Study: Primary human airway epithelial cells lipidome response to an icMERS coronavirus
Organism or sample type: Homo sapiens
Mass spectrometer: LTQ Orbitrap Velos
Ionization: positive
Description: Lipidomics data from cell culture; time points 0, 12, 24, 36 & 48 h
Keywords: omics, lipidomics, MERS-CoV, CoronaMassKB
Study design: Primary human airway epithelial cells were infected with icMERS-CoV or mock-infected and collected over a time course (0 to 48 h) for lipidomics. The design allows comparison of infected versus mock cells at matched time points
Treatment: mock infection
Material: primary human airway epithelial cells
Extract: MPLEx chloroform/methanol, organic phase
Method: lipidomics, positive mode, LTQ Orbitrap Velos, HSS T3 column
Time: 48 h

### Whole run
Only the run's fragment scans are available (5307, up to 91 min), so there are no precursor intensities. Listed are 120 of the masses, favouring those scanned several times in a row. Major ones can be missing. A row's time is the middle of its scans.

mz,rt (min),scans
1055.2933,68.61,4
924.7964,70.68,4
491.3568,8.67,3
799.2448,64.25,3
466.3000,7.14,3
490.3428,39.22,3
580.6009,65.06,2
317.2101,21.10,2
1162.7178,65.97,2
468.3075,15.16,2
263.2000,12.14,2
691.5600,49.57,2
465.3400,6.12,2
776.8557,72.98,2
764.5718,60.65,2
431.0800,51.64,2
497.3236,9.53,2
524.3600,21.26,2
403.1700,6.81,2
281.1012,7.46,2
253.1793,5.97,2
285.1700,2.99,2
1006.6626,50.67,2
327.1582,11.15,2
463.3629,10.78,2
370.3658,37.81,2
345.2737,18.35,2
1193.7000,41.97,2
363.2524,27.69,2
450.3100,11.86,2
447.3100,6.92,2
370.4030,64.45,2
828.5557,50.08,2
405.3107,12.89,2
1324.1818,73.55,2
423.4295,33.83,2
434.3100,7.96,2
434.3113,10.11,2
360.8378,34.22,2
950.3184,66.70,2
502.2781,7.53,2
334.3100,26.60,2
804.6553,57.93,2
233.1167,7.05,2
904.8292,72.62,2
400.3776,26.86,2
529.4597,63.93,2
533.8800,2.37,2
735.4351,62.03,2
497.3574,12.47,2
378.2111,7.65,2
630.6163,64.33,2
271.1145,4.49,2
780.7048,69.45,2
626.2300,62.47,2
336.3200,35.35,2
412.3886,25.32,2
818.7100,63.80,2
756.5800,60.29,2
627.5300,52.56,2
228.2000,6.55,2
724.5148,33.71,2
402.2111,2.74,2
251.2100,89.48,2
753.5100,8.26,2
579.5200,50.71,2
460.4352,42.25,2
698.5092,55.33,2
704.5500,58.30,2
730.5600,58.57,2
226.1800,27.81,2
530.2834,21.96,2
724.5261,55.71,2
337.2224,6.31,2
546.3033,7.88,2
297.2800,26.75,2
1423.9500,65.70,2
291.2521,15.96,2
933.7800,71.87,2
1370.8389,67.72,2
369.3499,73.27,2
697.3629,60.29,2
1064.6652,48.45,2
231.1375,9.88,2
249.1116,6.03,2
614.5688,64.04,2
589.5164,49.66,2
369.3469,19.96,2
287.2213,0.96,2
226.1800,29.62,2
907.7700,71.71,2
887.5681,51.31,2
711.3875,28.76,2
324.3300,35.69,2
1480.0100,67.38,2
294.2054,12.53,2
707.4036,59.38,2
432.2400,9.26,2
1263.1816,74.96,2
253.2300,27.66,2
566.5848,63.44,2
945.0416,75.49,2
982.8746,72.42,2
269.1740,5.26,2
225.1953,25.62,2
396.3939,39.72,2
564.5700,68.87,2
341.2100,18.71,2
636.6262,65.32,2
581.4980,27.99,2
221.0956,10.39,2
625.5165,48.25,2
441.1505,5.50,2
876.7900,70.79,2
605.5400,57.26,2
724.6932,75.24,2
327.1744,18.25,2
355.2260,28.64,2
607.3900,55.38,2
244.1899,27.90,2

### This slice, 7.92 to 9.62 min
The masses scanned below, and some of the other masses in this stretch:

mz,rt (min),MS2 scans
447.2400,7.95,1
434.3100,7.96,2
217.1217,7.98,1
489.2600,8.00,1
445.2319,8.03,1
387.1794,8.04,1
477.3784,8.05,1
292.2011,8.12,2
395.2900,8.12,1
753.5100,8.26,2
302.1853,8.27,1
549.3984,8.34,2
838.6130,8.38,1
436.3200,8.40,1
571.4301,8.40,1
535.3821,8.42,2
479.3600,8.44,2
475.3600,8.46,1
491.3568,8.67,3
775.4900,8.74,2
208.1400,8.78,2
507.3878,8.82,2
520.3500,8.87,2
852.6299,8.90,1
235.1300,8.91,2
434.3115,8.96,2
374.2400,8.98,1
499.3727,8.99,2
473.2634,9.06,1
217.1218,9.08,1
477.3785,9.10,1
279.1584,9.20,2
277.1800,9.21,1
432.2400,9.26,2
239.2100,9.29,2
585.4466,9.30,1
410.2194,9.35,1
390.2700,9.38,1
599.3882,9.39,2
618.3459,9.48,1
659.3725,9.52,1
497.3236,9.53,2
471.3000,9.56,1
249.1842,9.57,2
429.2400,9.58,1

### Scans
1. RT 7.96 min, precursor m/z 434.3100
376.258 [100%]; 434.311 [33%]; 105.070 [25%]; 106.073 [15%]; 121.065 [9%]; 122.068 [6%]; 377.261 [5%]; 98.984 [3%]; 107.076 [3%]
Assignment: Small ions: 121.065 C8H9O+, 105.070 C8H9+.

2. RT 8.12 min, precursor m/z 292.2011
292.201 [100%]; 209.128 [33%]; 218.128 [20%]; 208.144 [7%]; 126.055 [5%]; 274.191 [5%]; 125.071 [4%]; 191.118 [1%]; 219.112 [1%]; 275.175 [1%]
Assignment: Likely formula C16H25N3O2 ([M+H]+, ion C16H26N3O2+). Likely class: Organonitrogen compounds.
Peak assignments:
  125.071 C6H9N2O+
  126.055 C6H8NO2+
  208.144 C11H18N3O+ (loss of C5H8O)
  209.128 C11H17N2O2+ (loss of C5H9N)
  218.128 C12H16N3O+ (loss of C4H10O)
  274.191 C16H24N3O+ (loss of H2O)
  292.201 C16H26N3O2+ precursor

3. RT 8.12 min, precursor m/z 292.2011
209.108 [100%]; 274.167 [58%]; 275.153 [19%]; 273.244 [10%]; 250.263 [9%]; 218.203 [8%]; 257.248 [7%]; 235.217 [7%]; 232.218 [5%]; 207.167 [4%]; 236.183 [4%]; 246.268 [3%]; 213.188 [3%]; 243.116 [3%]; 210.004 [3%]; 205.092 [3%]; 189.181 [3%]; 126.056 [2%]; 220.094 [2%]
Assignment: Ion formula C16H26N3O2+; adduct and structure open. A better scan would help confirm this. Much of the strong signal is not assigned to this ion.

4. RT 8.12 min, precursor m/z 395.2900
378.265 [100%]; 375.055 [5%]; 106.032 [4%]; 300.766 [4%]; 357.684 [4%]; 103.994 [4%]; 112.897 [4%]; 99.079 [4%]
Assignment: Best ion formula, uncertain: C22H39N2O4+. A better scan would help confirm this.
Peak assignments:
  378.265 C22H36NO4+ (loss of NH3)

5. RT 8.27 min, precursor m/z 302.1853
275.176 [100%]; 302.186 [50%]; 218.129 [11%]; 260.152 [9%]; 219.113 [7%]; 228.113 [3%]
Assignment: Likely formula C17H23N3O2 ([M+H]+, ion C17H24N3O2+).
Peak assignments:
  218.129 C12H16N3O+ (loss of C5H8O)
  219.113 C12H15N2O2+ (loss of C5H9N)
  275.176 C16H23N2O2+ (loss of HCN)
  302.186 C17H24N3O2+ precursor

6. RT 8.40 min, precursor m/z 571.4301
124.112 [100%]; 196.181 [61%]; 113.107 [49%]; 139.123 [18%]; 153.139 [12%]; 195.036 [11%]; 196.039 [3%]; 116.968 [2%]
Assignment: Small ions: 153.139 C9H17N2+, 139.123 C8H15N2+, 124.112 C8H14N+, 113.107 C6H13N2+.

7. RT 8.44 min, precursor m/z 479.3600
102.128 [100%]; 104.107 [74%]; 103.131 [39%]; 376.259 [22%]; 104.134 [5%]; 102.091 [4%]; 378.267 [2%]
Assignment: Small ions: 104.107 C5H14NO+, 102.128 C6H16N+. Often a marker: 104.107 (choline); isomers are possible.

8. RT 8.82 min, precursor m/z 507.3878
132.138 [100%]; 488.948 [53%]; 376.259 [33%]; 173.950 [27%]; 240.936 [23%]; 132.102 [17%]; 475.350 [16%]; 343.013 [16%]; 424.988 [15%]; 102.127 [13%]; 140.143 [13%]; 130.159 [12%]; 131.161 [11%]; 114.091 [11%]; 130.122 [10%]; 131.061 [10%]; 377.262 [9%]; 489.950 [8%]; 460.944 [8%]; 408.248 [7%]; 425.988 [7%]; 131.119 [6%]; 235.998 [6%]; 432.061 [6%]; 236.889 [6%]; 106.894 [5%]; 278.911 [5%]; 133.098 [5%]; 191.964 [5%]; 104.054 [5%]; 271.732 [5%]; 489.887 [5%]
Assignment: Small ions: 140.143 C9H18N+, 132.138 C7H18NO+, 132.102 C6H14NO2+, 131.061 C8H7N2+, 130.159 C8H20N+, 102.127 C6H16N+.

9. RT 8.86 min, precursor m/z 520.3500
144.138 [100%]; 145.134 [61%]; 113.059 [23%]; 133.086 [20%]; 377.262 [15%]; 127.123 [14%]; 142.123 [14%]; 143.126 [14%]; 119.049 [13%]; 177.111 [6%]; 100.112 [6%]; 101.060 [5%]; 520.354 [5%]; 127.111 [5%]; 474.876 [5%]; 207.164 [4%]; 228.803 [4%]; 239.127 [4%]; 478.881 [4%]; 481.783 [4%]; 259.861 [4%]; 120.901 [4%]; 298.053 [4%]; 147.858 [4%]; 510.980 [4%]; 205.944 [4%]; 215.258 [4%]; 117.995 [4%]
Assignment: Small ions: 145.134 C7H17N2O+, 142.123 C8H16NO+, 133.086 C6H13O3+, 127.123 C7H15N2+, 101.060 C5H9O2+, 100.112 C6H14N+. Often a marker: 133.086 (polyethylene glycol unit); isomers are possible.

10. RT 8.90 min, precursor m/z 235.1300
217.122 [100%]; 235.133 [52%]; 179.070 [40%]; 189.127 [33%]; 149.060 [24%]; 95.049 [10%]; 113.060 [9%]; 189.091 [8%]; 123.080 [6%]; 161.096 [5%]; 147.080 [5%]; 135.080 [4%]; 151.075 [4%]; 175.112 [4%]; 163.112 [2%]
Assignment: Likely formula C14H18O3 ([M+H]+, ion C14H19O3+).
Peak assignments:
  95.049 C6H7O+
  113.060 C6H9O2+
  123.080 C8H11O+
  135.080 C9H11O+
  147.080 C10H11O+ (loss of C4H8O2)
  149.060 C9H9O2+ (loss of C5H10O)
  151.075 C9H11O2+ (loss of C5H8O)
  161.096 C11H13O+ (loss of C3H6O2)
  179.070 C10H11O3+ (loss of C4H8)
  189.091 C12H13O2+ (loss of C2H6O)
  189.127 C13H17O+ (loss of CH2O2)
  217.122 C14H17O2+ (loss of H2O)
  235.133 C14H19O3+ precursor

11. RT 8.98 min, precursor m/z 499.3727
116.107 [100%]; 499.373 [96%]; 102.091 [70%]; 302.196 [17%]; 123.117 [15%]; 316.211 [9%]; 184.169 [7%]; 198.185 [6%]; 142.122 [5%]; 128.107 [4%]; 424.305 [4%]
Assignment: Likely formula C27H50N2O6 ([M+H]+, ion C27H51N2O6+).
Peak assignments:
  102.091 C5H12NO+
  116.107 C6H14NO+
  123.117 C9H15+
  128.107 C7H14NO+
  142.122 C8H16NO+
  184.169 C11H22NO+
  198.185 C12H24NO+
  302.196 C15H28NO5+
  316.211 C16H30NO5+
  424.305 C24H42NO5+ (loss of C3H9NO)
  499.373 C27H51N2O6+ precursor

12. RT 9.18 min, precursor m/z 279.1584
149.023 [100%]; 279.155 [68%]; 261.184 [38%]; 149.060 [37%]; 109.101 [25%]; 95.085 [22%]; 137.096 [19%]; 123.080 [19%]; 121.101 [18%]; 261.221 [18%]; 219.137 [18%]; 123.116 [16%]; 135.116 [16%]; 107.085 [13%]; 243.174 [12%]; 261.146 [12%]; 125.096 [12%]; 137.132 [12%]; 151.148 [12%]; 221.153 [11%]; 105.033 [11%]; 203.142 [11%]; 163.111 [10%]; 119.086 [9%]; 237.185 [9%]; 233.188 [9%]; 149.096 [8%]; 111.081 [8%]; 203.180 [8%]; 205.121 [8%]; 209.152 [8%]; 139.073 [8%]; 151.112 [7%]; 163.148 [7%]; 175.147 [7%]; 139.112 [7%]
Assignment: Likely formula C16H22O4 ([M+H]+, ion C16H23O4+). Likely class: Benzene and substituted derivatives.
Ranked candidates for C16H22O4 [M+H]+:
  Dibutyl phthalate, CCCCOC(=O)c1ccccc1C(=O)OCCCC (0.15)
  something else (0.85)
Peak assignments:
  95.085 C7H11+
  105.033 C7H5O+
  107.085 C8H11+
  109.101 C8H13+
  111.081 C7H11O+
  119.086 C9H11+
  121.101 C9H13+
  123.080 C8H11O+
  123.116 C9H15+
  125.096 C8H13O+
  135.116 C10H15+
  137.096 C9H13O+
  137.132 C10H17+
  139.112 C9H15O+
  149.023 C8H5O3+
  149.060 C9H9O2+
  149.096 C10H13O+
  151.112 C10H15O+
  151.148 C11H19+
  163.111 C11H15O+
  163.148 C12H19+
  175.147 C13H19+
  203.142 C14H19O+ (loss of C2H4O3)
  205.121 C13H17O2+ (loss of C3H6O2)
  219.137 C14H19O2+ (loss of C2H4O2)
  221.153 C14H21O2+ (loss of C2H2O2)
  279.155 C16H23O4+ precursor

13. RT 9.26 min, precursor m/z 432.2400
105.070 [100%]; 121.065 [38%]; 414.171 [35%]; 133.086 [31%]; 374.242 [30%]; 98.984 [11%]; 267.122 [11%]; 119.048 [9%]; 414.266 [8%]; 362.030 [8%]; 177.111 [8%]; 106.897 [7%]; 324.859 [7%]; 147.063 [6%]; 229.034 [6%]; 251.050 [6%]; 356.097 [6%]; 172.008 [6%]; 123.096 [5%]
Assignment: Small ions: 133.086 C6H13O3+, 121.065 C8H9O+, 105.070 C8H9+. Often a marker: 133.086 (polyethylene glycol unit); isomers are possible.

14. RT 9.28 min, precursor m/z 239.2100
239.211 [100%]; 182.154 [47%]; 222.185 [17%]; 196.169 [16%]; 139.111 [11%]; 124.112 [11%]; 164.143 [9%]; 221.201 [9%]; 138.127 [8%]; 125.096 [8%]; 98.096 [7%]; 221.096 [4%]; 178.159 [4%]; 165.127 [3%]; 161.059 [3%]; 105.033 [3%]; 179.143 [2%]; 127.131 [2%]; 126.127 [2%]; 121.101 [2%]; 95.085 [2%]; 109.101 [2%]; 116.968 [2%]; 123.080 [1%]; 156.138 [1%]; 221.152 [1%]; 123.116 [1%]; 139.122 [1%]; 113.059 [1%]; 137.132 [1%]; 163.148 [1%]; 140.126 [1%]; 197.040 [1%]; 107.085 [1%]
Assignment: Ion formula C14H27N2O+; adduct and structure open.
Peak assignments:
  98.096 C6H12N+
  105.033 C7H5O+
  121.101 C9H13+
  124.112 C8H14N+
  125.096 C8H13O+
  126.127 C8H16N+
  138.127 C9H16N+
  139.111 C9H15O+
  164.143 C11H18N+ (loss of C3H9NO)
  165.127 C11H17O+ (loss of C3H10N2)
  178.159 C12H20N+ (loss of C2H7NO)
  179.143 C12H19O+ (loss of C2H8N2)
  182.154 C11H20NO+ (loss of C3H7N)
  196.169 C12H22NO+ (loss of C2H5N)
  221.201 C14H25N2+ (loss of H2O)
  222.185 C14H24NO+ (loss of NH3)
  239.211 C14H27N2O+ precursor

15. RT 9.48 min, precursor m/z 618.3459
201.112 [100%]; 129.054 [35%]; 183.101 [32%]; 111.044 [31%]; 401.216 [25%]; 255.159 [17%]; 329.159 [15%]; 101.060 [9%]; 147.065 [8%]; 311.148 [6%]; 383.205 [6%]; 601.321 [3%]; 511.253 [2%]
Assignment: [M+NH4]+ of C30H48O12, probably (AA-BD)3 cyclic, O=C1CCCCC(=O)OCCCCOC(=O)CCCCC(=O)OCCCCOC(=O)CCCCC(=O)OCCCCO1. Likely class: Carboxylic acids and derivatives.
Ranked candidates for C30H48O12 [M+NH4]+:
  (AA-BD)3 cyclic, O=C1CCCCC(=O)OCCCCOC(=O)CCCCC(=O)OCCCCOC(=O)CCCCC(=O)OCCCCO1 (0.82)
  something else (0.18)
Peak assignments:
  101.060 C5H9O2+
  111.044 C6H7O2+
  129.054 C6H9O3+
  147.065 C6H11O4+
  183.101 C10H15O3+
  201.112 C10H17O4+
  255.159 C14H23O4+
  311.148 C16H23O6+
  329.159 C16H25O7+
  383.205 C20H31O7+
  401.216 C20H33O8+

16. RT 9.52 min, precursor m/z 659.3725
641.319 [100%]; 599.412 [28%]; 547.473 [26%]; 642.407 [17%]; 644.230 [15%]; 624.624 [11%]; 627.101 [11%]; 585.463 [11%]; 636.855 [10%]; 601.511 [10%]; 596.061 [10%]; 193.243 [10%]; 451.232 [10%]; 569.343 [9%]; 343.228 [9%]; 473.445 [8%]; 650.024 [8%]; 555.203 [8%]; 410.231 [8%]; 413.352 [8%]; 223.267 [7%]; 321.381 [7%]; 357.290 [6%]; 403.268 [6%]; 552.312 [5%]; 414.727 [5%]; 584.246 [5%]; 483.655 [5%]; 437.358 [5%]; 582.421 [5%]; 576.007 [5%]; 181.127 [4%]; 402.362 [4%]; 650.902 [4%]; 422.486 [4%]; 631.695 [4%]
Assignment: Ion formula C32H55N2O12+; adduct and structure open. Another ion of the same compound would help confirm this. Much of the strong signal is not assigned to this ion.

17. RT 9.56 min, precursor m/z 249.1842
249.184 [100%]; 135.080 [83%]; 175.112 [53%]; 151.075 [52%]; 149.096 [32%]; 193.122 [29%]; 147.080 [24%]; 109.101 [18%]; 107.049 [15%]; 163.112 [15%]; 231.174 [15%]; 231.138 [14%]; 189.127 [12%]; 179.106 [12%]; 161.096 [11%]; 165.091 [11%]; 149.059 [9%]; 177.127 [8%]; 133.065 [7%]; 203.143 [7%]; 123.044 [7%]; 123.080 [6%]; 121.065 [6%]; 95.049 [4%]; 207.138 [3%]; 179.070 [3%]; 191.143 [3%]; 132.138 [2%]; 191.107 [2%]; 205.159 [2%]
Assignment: Ion formula C16H25O2+; adduct and structure open.
Peak assignments:
  95.049 C6H7O+
  107.049 C7H7O+
  109.101 C8H13+
  121.065 C8H9O+
  123.044 C7H7O2+
  123.080 C8H11O+
  133.065 C9H9O+
  135.080 C9H11O+
  147.080 C10H11O+
  149.059 C9H9O2+
  149.096 C10H13O+
  151.075 C9H11O2+ (loss of C7H14)
  161.096 C11H13O+ (loss of C5H12O)
  163.112 C11H15O+ (loss of C5H10O)
  165.091 C10H13O2+ (loss of C6H12)
  175.112 C12H15O+ (loss of C4H10O)
  177.127 C12H17O+ (loss of C4H8O)
  179.106 C11H15O2+ (loss of C5H10)
  189.127 C13H17O+ (loss of C3H8O)
  193.122 C12H17O2+ (loss of C4H8)
  203.143 C14H19O+ (loss of C2H6O)
  207.138 C13H19O2+ (loss of C3H6)
  231.174 C16H23O+ (loss of H2O)
  249.184 C16H25O2+ precursor

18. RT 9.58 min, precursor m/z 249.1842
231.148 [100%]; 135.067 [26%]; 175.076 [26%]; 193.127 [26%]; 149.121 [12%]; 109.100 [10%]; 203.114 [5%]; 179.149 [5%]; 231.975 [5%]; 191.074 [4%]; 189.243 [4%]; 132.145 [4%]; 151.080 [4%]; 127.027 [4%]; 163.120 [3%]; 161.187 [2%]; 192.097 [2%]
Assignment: Ion formula C16H25O2+; adduct and structure open. A better scan would help confirm this. Much of the strong signal is not assigned to this ion.

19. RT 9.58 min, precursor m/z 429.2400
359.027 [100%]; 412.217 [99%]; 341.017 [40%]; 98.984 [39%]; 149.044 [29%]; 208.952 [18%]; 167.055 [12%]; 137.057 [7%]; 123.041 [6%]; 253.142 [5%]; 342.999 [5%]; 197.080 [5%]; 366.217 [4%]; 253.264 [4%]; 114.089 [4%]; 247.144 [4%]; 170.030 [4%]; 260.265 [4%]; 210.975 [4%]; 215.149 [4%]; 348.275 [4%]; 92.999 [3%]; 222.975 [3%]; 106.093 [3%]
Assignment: Likely siloxane background ion.

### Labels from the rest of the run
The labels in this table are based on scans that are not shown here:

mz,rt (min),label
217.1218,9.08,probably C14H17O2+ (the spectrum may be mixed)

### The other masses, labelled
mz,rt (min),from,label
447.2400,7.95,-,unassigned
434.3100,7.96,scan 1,unassigned
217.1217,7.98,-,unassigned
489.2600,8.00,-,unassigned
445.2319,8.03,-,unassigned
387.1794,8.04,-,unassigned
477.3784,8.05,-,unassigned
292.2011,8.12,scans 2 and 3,probably C16H25N3O2 [M+H]+
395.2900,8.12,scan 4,tentatively C22H39N2O4+
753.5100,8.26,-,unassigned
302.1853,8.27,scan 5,probably C17H23N3O2 [M+H]+
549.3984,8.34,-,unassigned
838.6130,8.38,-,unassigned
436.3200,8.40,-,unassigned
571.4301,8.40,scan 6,unassigned
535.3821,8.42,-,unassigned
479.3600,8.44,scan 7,unassigned
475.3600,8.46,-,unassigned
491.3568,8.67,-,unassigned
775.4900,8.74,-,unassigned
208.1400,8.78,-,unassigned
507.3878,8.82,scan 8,unassigned
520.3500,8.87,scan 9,unassigned
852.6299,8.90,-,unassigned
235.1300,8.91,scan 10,probably C14H18O3 [M+H]+
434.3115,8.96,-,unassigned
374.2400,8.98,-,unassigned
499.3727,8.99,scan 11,probably C27H50N2O6 [M+H]+
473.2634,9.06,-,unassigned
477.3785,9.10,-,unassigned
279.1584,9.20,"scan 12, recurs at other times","probably C16H22O4 [M+H]+ (perhaps background, or a peak's tail)"
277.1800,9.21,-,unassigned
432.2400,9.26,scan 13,unassigned
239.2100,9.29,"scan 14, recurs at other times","C14H27N2O+ (perhaps background, or a peak's tail)"
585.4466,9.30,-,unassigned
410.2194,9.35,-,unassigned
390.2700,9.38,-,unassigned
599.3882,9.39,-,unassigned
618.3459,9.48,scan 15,"likely (AA-BD)3 cyclic, C30H48O12 [M+NH4]+, usually a lab contaminant"
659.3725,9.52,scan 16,probably C32H55N2O12+ (the spectrum may be mixed)
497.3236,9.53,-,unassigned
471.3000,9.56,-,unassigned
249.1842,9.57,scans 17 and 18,C16H25O2+
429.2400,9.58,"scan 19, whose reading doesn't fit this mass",unassigned